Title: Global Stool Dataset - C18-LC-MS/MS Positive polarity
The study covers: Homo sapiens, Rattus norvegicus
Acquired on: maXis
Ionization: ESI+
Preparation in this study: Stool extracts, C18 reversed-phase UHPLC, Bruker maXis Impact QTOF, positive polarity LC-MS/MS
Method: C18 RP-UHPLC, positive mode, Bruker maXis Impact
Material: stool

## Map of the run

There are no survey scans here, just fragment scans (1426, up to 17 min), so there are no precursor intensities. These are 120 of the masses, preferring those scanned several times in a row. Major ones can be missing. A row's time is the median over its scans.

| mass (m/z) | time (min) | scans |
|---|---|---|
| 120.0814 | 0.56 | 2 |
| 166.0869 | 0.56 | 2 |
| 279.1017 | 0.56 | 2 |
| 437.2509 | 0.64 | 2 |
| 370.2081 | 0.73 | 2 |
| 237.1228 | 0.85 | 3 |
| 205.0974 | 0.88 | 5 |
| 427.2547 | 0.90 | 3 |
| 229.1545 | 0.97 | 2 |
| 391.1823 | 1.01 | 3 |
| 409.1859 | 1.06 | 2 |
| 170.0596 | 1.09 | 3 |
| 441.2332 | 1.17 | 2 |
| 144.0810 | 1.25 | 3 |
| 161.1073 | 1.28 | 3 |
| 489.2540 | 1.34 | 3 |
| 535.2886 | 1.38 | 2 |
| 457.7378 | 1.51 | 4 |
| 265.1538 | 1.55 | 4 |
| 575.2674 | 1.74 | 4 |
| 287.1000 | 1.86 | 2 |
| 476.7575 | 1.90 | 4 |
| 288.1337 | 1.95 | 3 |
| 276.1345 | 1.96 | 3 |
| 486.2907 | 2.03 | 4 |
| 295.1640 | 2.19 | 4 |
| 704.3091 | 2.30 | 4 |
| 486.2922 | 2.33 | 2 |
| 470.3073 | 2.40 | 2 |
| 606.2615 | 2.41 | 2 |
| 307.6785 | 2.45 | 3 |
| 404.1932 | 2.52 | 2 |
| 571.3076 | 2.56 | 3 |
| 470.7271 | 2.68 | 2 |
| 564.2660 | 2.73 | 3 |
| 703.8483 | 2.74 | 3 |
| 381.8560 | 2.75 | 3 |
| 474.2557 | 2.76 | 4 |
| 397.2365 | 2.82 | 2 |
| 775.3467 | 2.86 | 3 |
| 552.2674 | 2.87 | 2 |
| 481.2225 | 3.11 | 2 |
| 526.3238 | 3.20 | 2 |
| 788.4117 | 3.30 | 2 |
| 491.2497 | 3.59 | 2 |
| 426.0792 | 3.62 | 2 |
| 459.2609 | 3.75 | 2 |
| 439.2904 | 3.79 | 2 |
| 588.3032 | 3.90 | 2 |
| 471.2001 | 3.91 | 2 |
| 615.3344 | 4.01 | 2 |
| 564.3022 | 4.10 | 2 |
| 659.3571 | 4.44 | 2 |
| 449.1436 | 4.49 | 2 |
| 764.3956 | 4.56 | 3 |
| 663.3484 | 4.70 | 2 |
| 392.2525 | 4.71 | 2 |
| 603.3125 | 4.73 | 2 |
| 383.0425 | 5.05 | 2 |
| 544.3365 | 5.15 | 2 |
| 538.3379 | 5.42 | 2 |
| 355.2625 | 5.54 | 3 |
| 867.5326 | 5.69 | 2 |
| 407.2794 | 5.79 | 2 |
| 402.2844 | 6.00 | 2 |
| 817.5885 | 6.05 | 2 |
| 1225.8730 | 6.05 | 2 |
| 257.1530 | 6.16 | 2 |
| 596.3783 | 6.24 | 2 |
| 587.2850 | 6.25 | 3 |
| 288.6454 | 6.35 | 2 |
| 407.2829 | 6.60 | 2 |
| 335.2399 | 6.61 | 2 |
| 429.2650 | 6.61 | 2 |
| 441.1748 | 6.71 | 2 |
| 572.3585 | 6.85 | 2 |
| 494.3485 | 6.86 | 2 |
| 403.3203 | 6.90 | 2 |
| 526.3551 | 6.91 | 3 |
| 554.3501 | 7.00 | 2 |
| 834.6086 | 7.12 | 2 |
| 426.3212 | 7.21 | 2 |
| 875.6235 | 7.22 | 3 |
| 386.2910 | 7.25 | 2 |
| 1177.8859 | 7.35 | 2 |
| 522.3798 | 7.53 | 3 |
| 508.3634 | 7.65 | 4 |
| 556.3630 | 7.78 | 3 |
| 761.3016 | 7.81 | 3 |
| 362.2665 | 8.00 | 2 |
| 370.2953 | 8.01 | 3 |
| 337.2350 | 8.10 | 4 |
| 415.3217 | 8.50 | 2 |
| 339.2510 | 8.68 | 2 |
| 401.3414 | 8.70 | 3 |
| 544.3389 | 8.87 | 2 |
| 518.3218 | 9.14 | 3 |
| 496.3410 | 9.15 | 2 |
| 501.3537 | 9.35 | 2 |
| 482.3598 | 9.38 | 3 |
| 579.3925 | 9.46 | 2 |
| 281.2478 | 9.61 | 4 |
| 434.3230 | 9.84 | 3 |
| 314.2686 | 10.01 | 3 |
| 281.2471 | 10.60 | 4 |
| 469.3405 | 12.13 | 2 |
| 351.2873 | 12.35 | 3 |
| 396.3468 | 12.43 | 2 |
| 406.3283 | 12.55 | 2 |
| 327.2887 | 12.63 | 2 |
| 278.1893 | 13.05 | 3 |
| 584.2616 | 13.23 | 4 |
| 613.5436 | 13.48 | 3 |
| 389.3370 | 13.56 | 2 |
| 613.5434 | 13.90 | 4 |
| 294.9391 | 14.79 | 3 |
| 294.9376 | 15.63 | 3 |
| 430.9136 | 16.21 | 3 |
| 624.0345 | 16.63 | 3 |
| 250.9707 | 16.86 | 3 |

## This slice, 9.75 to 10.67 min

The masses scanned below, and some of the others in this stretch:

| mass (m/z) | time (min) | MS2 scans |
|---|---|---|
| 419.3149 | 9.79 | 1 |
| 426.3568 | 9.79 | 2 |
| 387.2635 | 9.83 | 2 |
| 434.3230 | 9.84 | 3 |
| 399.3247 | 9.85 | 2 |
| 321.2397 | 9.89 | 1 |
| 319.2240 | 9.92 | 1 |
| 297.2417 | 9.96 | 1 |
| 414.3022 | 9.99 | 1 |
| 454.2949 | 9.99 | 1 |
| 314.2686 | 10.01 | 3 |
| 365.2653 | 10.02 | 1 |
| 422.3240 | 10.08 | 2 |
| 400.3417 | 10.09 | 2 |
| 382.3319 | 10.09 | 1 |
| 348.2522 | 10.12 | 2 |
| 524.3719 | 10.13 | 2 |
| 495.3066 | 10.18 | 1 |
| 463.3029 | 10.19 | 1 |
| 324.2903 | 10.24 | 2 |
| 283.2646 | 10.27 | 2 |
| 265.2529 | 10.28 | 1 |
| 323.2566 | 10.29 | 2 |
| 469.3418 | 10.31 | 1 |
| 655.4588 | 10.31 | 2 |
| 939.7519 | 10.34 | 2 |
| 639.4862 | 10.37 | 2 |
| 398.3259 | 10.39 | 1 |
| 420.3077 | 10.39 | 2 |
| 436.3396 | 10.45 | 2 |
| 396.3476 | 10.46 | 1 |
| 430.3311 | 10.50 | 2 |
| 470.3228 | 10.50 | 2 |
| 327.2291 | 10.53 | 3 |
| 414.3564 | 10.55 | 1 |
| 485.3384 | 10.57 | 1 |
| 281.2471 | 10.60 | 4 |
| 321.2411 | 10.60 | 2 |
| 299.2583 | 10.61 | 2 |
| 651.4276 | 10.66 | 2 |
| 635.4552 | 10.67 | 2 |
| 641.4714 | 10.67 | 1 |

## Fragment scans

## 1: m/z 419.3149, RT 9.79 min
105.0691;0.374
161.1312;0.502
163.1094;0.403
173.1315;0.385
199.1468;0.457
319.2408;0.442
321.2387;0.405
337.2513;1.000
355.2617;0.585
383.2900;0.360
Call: Ion formula probably C26H43O4+. Class: Steroids and steroid derivatives.
Peaks:
- 105.0691: C8H9+
- 161.1312: C12H17+
- 173.1315: C13H17+
- 199.1468: C15H19+
- 319.2408: C24H31+
- 337.2513: C24H33O+
- 355.2617: C24H35O2+

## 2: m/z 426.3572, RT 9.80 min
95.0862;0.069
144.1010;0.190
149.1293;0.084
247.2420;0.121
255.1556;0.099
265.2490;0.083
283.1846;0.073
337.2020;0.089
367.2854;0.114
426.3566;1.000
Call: Ion formula probably C25H48NO4+.

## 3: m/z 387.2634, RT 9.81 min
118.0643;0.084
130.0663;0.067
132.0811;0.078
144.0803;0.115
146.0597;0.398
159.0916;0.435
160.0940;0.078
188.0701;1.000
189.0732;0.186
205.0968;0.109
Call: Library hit: N-Lauroyl Tryptophan; C23H34N2O3; [M+H]+; CCCCCCCCCCCC(=O)NC(Cc1c[nH]c2ccccc12)C(=O)O. Branching and double-bond position are not determined by this spectrum. Class: Organic acids and derivatives / Carboxylic acids and derivatives.
Peaks:
- 118.0643: C8H8N+
- 132.0811: C9H10N+
- 144.0803: C10H10N+
- 146.0597: C9H8NO+
- 159.0916: C10H11N2+
- 188.0701: C11H10NO2+
- 205.0968: C11H13N2O2+

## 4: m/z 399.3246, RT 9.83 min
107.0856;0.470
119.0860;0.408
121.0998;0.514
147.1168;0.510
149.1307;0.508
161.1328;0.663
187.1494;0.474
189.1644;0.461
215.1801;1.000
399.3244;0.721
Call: Ion C27H43O2+, likely [M+H-2H2O]+ of C27H46O4; structure open. Class: Steroids and steroid derivatives.
Chance of each structure:
- 20% 3beta,7beta-Dihydroxy-5beta-cholestan-26-oic acid, CC(CCCC(C)C1CCC2C3C(O)CC4CC(O)CCC4(C)C3CCC12C)C(=O)O as [M+H-2H2O]+
- 20% 3-hydroxy-5-cholestenoic acid, CC(CCCC(C)C1CCC2C3CC=C4CC(O)CCC4(C)C3CCC12C)C(=O)O as [M+H-H2O]+
- 60% none of these
Peaks:
- 107.0856: C8H11+
- 119.0860: C9H11+
- 121.0998: C9H13+
- 147.1168: C11H15+
- 161.1328: C12H17+
- 189.1644: C14H21+
- 215.1801: C16H23+
- 399.3244: precursor

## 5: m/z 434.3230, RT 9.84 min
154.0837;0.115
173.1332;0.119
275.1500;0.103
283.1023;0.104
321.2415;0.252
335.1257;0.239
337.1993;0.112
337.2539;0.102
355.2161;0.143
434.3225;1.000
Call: Fragments with one fitting formula: 173.1332 C13H17+. No formula scored well. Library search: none.

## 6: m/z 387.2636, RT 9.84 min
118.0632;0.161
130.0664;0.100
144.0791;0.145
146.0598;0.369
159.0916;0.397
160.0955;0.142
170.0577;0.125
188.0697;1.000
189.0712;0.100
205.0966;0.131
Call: [M+H]+ of C23H34N2O3; a weak lead is N-Lauroyl Tryptophan, CCCCCCCCCCCC(=O)NC(Cc1c[nH]c2ccccc12)C(=O)O or something close to it. Class: Carboxylic acids and derivatives.
Peaks:
- 146.0598: C9H8NO+
- 159.0916: C10H11N2+
- 188.0697: C11H10NO2+
- 205.0966: C11H13N2O2+

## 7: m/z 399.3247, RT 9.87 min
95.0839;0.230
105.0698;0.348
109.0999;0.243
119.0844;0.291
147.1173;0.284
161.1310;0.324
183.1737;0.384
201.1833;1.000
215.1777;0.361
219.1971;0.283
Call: Ion formula probably C27H43O2+.
Peaks:
- 105.0698: C8H9+
- 109.0999: C8H13+
- 119.0844: C9H11+
- 147.1173: C11H15+
- 183.1737: C12H23O+
- 201.1833: C12H25O2+
- 215.1777: C16H23+

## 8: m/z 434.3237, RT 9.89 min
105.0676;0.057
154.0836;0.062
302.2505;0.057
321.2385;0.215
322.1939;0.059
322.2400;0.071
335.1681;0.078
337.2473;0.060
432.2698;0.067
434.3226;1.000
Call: No formula scored well. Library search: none.

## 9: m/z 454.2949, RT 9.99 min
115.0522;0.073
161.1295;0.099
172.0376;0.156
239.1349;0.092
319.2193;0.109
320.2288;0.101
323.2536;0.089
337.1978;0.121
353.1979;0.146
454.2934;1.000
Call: Ion C23H45NNaO4S+, likely [M+Na]+ of C23H45NO4S; structure open. This ion alone may not settle the call.
Peaks:
- 239.1349: C13H21NOS+•
- 323.2536: C18H36NaO3+
- 454.2934: precursor

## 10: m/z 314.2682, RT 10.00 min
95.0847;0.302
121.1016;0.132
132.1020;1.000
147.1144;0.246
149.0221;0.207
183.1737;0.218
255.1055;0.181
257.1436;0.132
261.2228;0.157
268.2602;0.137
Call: The ion is C18H36NO3+.
Peaks:
- 95.0847: C7H11+
- 121.1016: C9H13+
- 132.1020: C6H14NO2+
- 183.1737: C12H23O+

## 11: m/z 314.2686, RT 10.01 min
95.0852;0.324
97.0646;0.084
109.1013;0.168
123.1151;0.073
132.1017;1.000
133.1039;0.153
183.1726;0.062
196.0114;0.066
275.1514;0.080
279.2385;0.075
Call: Ion C18H36NO3+, likely [M+H]+ of C18H35NO3; structure open. Class: Carboxylic acids and derivatives.
Peaks:
- 95.0852: C7H11+
- 97.0646: C6H9O+
- 109.1013: C8H13+
- 132.1017: C6H14NO2+

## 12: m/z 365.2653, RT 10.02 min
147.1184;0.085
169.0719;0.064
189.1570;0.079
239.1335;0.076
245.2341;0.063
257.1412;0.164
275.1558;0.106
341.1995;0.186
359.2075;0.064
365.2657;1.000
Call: No formula scored well. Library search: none.

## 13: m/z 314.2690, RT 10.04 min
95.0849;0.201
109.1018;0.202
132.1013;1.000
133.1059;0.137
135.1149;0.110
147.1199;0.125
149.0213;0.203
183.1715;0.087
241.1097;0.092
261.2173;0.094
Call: The ion is C18H36NO3+. Class: Carboxylic acids and derivatives.
Peaks:
- 95.0849: C7H11+
- 109.1018: C8H13+
- 132.1013: C6H14NO2+

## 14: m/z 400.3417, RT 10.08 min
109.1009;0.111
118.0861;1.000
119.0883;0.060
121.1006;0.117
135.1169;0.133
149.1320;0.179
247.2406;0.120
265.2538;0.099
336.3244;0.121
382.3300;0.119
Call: The ion is C23H46NO4+. Class: Carboxylic acids and derivatives.
Peaks:
- 109.1009: C8H13+
- 118.0861: C5H12NO2+
- 121.1006: C9H13+
- 135.1169: C10H15+
- 149.1320: C11H17+
- 265.2538: C18H33O+
- 336.3244: C22H42NO+ (CH2O2 + H2O lost)
- 382.3300: C23H44NO3+ (H2O lost)

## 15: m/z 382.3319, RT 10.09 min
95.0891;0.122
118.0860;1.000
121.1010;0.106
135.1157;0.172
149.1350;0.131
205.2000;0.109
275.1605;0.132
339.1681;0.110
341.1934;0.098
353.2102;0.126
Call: The ion is C23H44NO3+. Class: Carboxylic acids and derivatives.
Peaks:
- 118.0860: C5H12NO2+
- 121.1010: C9H13+
- 135.1157: C10H15+

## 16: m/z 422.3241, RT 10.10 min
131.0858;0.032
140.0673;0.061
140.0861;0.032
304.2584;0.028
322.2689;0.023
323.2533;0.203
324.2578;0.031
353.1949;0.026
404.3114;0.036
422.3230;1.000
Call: Ion formula probably C23H45NNaO4+.
Peaks:
- 131.0858: C10H11+
- 140.0673: C5H11NNaO2+
- 304.2584: C18H35NNaO+
- 322.2689: C18H37NNaO2+
- 323.2533: C18H36NaO3+ (C5H9NO lost)
- 404.3114: C23H43NNaO3+ (H2O lost)
- 422.3230: precursor

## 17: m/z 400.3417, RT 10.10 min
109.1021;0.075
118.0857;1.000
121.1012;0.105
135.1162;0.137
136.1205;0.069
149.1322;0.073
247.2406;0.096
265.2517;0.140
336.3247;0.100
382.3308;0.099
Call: The ion is C23H46NO4+. Class: Carboxylic acids and derivatives.
Peaks:
- 109.1021: C8H13+
- 118.0857: C5H12NO2+
- 121.1012: C9H13+
- 135.1162: C10H15+
- 149.1322: C11H17+
- 265.2517: C18H33O+
- 336.3247: C22H42NO+ (CH2O2 + H2O lost)
- 382.3308: C23H44NO3+ (H2O lost)

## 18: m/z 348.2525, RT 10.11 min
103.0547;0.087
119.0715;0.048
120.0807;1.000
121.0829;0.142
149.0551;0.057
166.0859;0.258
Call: [M+H]+ of N-Dodecanoylphenylalanine (C21H33NO3); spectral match. CCCCCCCCCCCC(=O)NC(Cc1ccccc1)C(=O)O Chain isomers are possible.
Peaks:
- 103.0547: C8H7+
- 120.0807: C8H10N+
- 166.0859: C9H12NO2+

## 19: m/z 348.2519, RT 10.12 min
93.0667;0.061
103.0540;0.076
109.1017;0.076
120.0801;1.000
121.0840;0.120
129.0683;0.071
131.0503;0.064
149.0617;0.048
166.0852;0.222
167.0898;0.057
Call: The ion is C21H34NO3+. Class: Carboxylic acids and derivatives.
Peaks:
- 103.0540: C8H7+
- 109.1017: C8H13+
- 120.0801: C8H10N+
- 166.0852: C9H12NO2+

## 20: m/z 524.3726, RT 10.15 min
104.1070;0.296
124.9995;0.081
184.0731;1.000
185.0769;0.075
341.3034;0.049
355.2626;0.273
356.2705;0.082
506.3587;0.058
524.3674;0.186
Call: lysophosphatidylcholine; LPC 18:0; C26H54NO7P; [M+H]+.
Peaks:
- 104.1070: C5H14NO+
- 124.9995: C2H6O4P+
- 184.0731: C5H15NO4P+
- 341.3034: C21H41O3+
- 355.2626: C17H40O5P+
- 506.3587: C26H53NO6P+ (H2O lost)
- 524.3674: precursor

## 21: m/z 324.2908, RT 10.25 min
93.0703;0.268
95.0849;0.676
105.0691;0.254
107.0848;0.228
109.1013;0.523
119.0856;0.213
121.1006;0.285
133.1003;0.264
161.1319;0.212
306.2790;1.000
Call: Ion C20H38NO2+, likely [M+H]+ of C20H37NO2; structure open.
Peaks:
- 93.0703: C7H9+
- 95.0849: C7H11+
- 105.0691: C8H9+
- 107.0848: C8H11+
- 109.1013: C8H13+
- 119.0856: C9H11+
- 121.1006: C9H13+
- 133.1003: C10H13+
- 161.1319: C12H17+
- 306.2790: C20H36NO+ (H2O lost)

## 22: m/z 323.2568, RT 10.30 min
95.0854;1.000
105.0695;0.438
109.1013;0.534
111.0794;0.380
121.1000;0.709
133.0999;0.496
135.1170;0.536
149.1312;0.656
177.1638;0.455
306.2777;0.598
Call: The ion is C20H35O3+. A better scan would help confirm this.
Peaks:
- 95.0854: C7H11+
- 105.0695: C8H9+
- 109.1013: C8H13+
- 111.0794: C7H11O+
- 121.1000: C9H13+
- 133.0999: C10H13+
- 135.1170: C10H15+
- 149.1312: C11H17+
- 177.1638: C13H21+

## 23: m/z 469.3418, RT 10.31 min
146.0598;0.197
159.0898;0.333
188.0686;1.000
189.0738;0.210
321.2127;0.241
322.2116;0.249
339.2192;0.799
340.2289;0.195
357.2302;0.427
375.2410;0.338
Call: The ion is C29H45N2O3+.

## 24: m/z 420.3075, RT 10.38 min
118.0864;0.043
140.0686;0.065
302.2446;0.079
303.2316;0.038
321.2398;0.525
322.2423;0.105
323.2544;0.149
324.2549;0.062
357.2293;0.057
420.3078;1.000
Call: Ion formula probably C23H43NNaO4+.
Peaks:
- 118.0864: C5H12NO2+
- 140.0686: C5H11NNaO2+
- 302.2446: C18H33NNaO+
- 303.2316: C20H31O2+
- 323.2544: C18H36NaO3+ (C5H7NO lost)
- 420.3078: precursor

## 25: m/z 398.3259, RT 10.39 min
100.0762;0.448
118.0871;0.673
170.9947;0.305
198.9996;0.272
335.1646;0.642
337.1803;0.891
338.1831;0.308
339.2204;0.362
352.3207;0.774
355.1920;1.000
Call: Ion formula probably C23H44NO4+. Some main peaks are unassigned, so the spectrum may be mixed.

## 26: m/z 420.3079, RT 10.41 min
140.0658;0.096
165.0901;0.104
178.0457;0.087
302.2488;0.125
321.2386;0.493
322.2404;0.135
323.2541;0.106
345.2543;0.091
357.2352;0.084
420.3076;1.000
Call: Ion formula probably C23H43NNaO4+. This ion alone may not settle the call.
Peaks:
- 165.0901: C10H13O2+
- 302.2488: C20H32NO+
- 321.2386: C18H34NaO3+ (C5H9NO lost)
- 323.2541: C18H36NaO3+ (C5H7NO lost)
- 420.3076: precursor

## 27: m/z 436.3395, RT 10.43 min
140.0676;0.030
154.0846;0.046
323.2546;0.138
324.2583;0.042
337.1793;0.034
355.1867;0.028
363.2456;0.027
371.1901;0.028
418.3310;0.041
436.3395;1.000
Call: No formula scored well. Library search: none.

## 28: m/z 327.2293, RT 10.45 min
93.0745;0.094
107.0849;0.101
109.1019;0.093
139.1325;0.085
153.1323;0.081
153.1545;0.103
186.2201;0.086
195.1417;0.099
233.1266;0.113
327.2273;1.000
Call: Ion formula probably C20H32NaO2+. A better scan would help confirm this.

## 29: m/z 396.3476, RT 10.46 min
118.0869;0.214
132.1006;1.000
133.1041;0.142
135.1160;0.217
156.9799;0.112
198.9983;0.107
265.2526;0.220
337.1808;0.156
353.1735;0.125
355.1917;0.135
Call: The ion is C24H46NO3+.
Peaks:
- 118.0869: C5H12NO2+
- 132.1006: C6H14NO2+
- 135.1160: C10H15+
- 265.2526: C18H33O+

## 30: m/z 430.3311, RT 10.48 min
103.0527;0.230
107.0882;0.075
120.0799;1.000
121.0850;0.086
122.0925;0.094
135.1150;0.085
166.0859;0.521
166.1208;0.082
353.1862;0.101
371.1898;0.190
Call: The ion is C27H44NO3+.
Peaks:
- 120.0799: C8H10N+
- 166.0859: C9H12NO2+

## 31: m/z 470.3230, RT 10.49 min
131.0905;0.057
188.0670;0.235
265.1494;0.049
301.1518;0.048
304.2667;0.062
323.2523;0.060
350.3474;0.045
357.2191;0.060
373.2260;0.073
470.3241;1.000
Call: Ion formula probably C27H45NNaO4+. A better scan would help confirm this.

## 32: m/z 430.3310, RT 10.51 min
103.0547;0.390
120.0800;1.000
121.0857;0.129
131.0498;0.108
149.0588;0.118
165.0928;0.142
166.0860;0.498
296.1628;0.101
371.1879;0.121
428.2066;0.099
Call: The ion is C27H44NO3+.
Peaks:
- 103.0547: C8H7+
- 120.0800: C8H10N+
- 131.0498: C9H7O+
- 149.0588: C9H9O2+
- 166.0860: C9H12NO2+

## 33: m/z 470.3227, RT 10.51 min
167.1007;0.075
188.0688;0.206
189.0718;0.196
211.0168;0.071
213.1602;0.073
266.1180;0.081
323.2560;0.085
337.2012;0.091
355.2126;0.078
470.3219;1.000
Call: Ion formula probably C27H45NNaO4+. A better scan would help confirm this.

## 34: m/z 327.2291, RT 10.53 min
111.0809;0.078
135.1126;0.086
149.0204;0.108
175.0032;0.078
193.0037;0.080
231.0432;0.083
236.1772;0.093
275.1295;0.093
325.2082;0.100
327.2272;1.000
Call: Ion formula probably C20H32NaO2+. A better scan would help confirm this.

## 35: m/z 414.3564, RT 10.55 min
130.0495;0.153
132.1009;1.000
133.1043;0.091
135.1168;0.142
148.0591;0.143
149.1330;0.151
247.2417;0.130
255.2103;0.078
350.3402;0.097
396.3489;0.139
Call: The ion is C24H48NO4+.
Peaks:
- 130.0495: C5H8NO3+
- 132.1009: C6H14NO2+
- 135.1168: C10H15+
- 148.0591: C5H10NO4+
- 149.1330: C11H17+
- 350.3402: C23H44NO+ (CH2O2 + H2O lost)
- 396.3489: C24H46NO3+ (H2O lost)

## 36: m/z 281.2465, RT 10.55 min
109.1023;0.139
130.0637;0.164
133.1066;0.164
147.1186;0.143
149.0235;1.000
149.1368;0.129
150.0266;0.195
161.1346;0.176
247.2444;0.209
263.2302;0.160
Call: The ion is C18H33O2+. A better scan would help confirm this. Some main peaks are unassigned, so the spectrum may be mixed.

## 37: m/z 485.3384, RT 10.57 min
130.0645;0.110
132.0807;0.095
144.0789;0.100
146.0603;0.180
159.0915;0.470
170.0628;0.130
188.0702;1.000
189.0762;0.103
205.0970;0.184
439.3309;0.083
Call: Ion C29H45N2O4+, likely [M+H]+ of C29H44N2O4; structure open. Class: Carboxylic acids and derivatives.
Peaks:
- 130.0645: C9H8N+
- 132.0807: C9H10N+
- 146.0603: C9H8NO+
- 159.0915: C10H11N2+
- 188.0702: C11H10NO2+
- 205.0970: C11H13N2O2+
- 439.3309: C28H43N2O2+ (CH2O2 lost)

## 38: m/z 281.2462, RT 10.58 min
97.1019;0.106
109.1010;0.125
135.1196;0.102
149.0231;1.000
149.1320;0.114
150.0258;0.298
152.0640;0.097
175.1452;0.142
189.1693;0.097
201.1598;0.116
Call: The ion is C18H33O2+. A better scan would help confirm this. Some main peaks are unassigned, so the spectrum may be mixed.

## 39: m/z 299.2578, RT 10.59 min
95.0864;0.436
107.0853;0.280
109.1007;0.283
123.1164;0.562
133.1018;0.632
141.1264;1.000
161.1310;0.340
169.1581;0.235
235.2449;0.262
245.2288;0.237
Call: Ion formula probably C18H35O3+.
Peaks:
- 95.0864: C7H11+
- 107.0853: C8H11+
- 109.1007: C8H13+
- 123.1164: C9H15+
- 133.1018: C10H13+
- 141.1264: C9H17O+
- 161.1310: C12H17+
- 169.1581: C11H21O+

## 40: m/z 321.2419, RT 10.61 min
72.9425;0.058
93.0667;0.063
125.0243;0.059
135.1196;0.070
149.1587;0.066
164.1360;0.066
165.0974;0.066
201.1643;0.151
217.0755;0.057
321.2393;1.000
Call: The ion is C20H33O3+.

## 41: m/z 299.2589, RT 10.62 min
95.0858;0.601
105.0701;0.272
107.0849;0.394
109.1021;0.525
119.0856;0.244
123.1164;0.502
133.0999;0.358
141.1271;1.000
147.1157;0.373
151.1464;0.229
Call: Ion formula probably C18H35O3+. Class: Fatty Acyls.
Peaks:
- 95.0858: C7H11+
- 105.0701: C8H9+
- 107.0849: C8H11+
- 109.1021: C8H13+
- 119.0856: C9H11+
- 123.1164: C9H15+
- 133.0999: C10H13+
- 141.1271: C9H17O+
- 147.1157: C11H15+

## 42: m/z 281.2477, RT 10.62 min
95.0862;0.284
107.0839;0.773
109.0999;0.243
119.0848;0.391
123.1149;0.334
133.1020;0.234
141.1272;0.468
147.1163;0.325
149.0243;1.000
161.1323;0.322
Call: The ion is C18H33O2+. Some main peaks are unassigned, so the spectrum may be mixed.

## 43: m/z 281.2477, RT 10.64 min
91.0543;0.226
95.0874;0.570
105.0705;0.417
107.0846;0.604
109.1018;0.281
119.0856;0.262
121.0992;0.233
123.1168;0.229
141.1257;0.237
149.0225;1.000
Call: The ion is C18H33O2+. Some main peaks are unassigned, so the spectrum may be mixed.

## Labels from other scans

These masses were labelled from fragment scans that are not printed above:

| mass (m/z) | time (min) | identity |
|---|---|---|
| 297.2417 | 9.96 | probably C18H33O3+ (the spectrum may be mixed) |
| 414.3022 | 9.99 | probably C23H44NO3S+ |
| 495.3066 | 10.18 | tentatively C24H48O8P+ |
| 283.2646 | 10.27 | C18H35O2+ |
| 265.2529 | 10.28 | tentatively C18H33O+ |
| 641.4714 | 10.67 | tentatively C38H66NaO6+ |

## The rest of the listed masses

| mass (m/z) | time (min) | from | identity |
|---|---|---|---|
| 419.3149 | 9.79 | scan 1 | tentatively C26H43O4+ |
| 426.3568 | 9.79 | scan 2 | tentatively C25H48NO4+ |
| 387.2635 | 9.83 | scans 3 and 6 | putatively N-Lauroyl Tryptophan or an isomer, C23H34N2O3 [M+H]+ |
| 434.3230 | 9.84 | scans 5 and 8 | not assigned |
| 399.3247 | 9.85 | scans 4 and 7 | probably C27H46O4 [M+H-2H2O]+ |
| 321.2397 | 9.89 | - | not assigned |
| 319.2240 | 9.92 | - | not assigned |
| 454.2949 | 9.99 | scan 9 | probably C23H45NO4S [M+Na]+ |
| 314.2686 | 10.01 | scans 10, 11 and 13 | probably C18H35NO3 [M+H]+ |
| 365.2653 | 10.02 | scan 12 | not assigned |
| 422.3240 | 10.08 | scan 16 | tentatively C23H45NNaO4+ |
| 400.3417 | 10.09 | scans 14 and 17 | C23H46NO4+ |
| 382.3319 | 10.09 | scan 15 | C23H44NO3+ |
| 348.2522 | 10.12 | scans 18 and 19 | putatively N-Dodecanoylphenylalanine or an isomer, C21H33NO3 [M+H]+ |
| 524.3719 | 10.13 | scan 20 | LPC 18:0, C26H54NO7P [M+H]+ |
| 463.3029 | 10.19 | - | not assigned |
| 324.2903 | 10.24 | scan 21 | probably C20H37NO2 [M+H]+ |
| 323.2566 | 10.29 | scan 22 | probably C20H35O3+ |
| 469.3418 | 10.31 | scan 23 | probably C29H45N2O3+ |
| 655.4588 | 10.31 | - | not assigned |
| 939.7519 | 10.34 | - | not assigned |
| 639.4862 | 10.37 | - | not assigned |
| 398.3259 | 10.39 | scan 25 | tentatively C23H44NO4+ (the spectrum may be mixed) |
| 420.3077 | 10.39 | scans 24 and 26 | tentatively C23H43NNaO4+ |
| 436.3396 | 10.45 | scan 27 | not assigned |
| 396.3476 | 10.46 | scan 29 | C24H46NO3+ |
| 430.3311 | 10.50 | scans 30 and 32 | C27H44NO3+ |
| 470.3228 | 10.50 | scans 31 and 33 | tentatively C27H45NNaO4+ |
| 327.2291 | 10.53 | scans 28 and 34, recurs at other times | tentatively C20H32NaO2+ (perhaps background, or a peak's tail) |
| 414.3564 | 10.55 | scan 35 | C24H48NO4+ |
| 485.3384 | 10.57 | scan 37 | probably C29H44N2O4 [M+H]+ |
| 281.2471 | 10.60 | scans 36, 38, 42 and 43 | probably C18H33O2+ (the spectrum may be mixed) |
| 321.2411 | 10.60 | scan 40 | probably C20H33O3+ |
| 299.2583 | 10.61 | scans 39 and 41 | tentatively C18H35O3+ |
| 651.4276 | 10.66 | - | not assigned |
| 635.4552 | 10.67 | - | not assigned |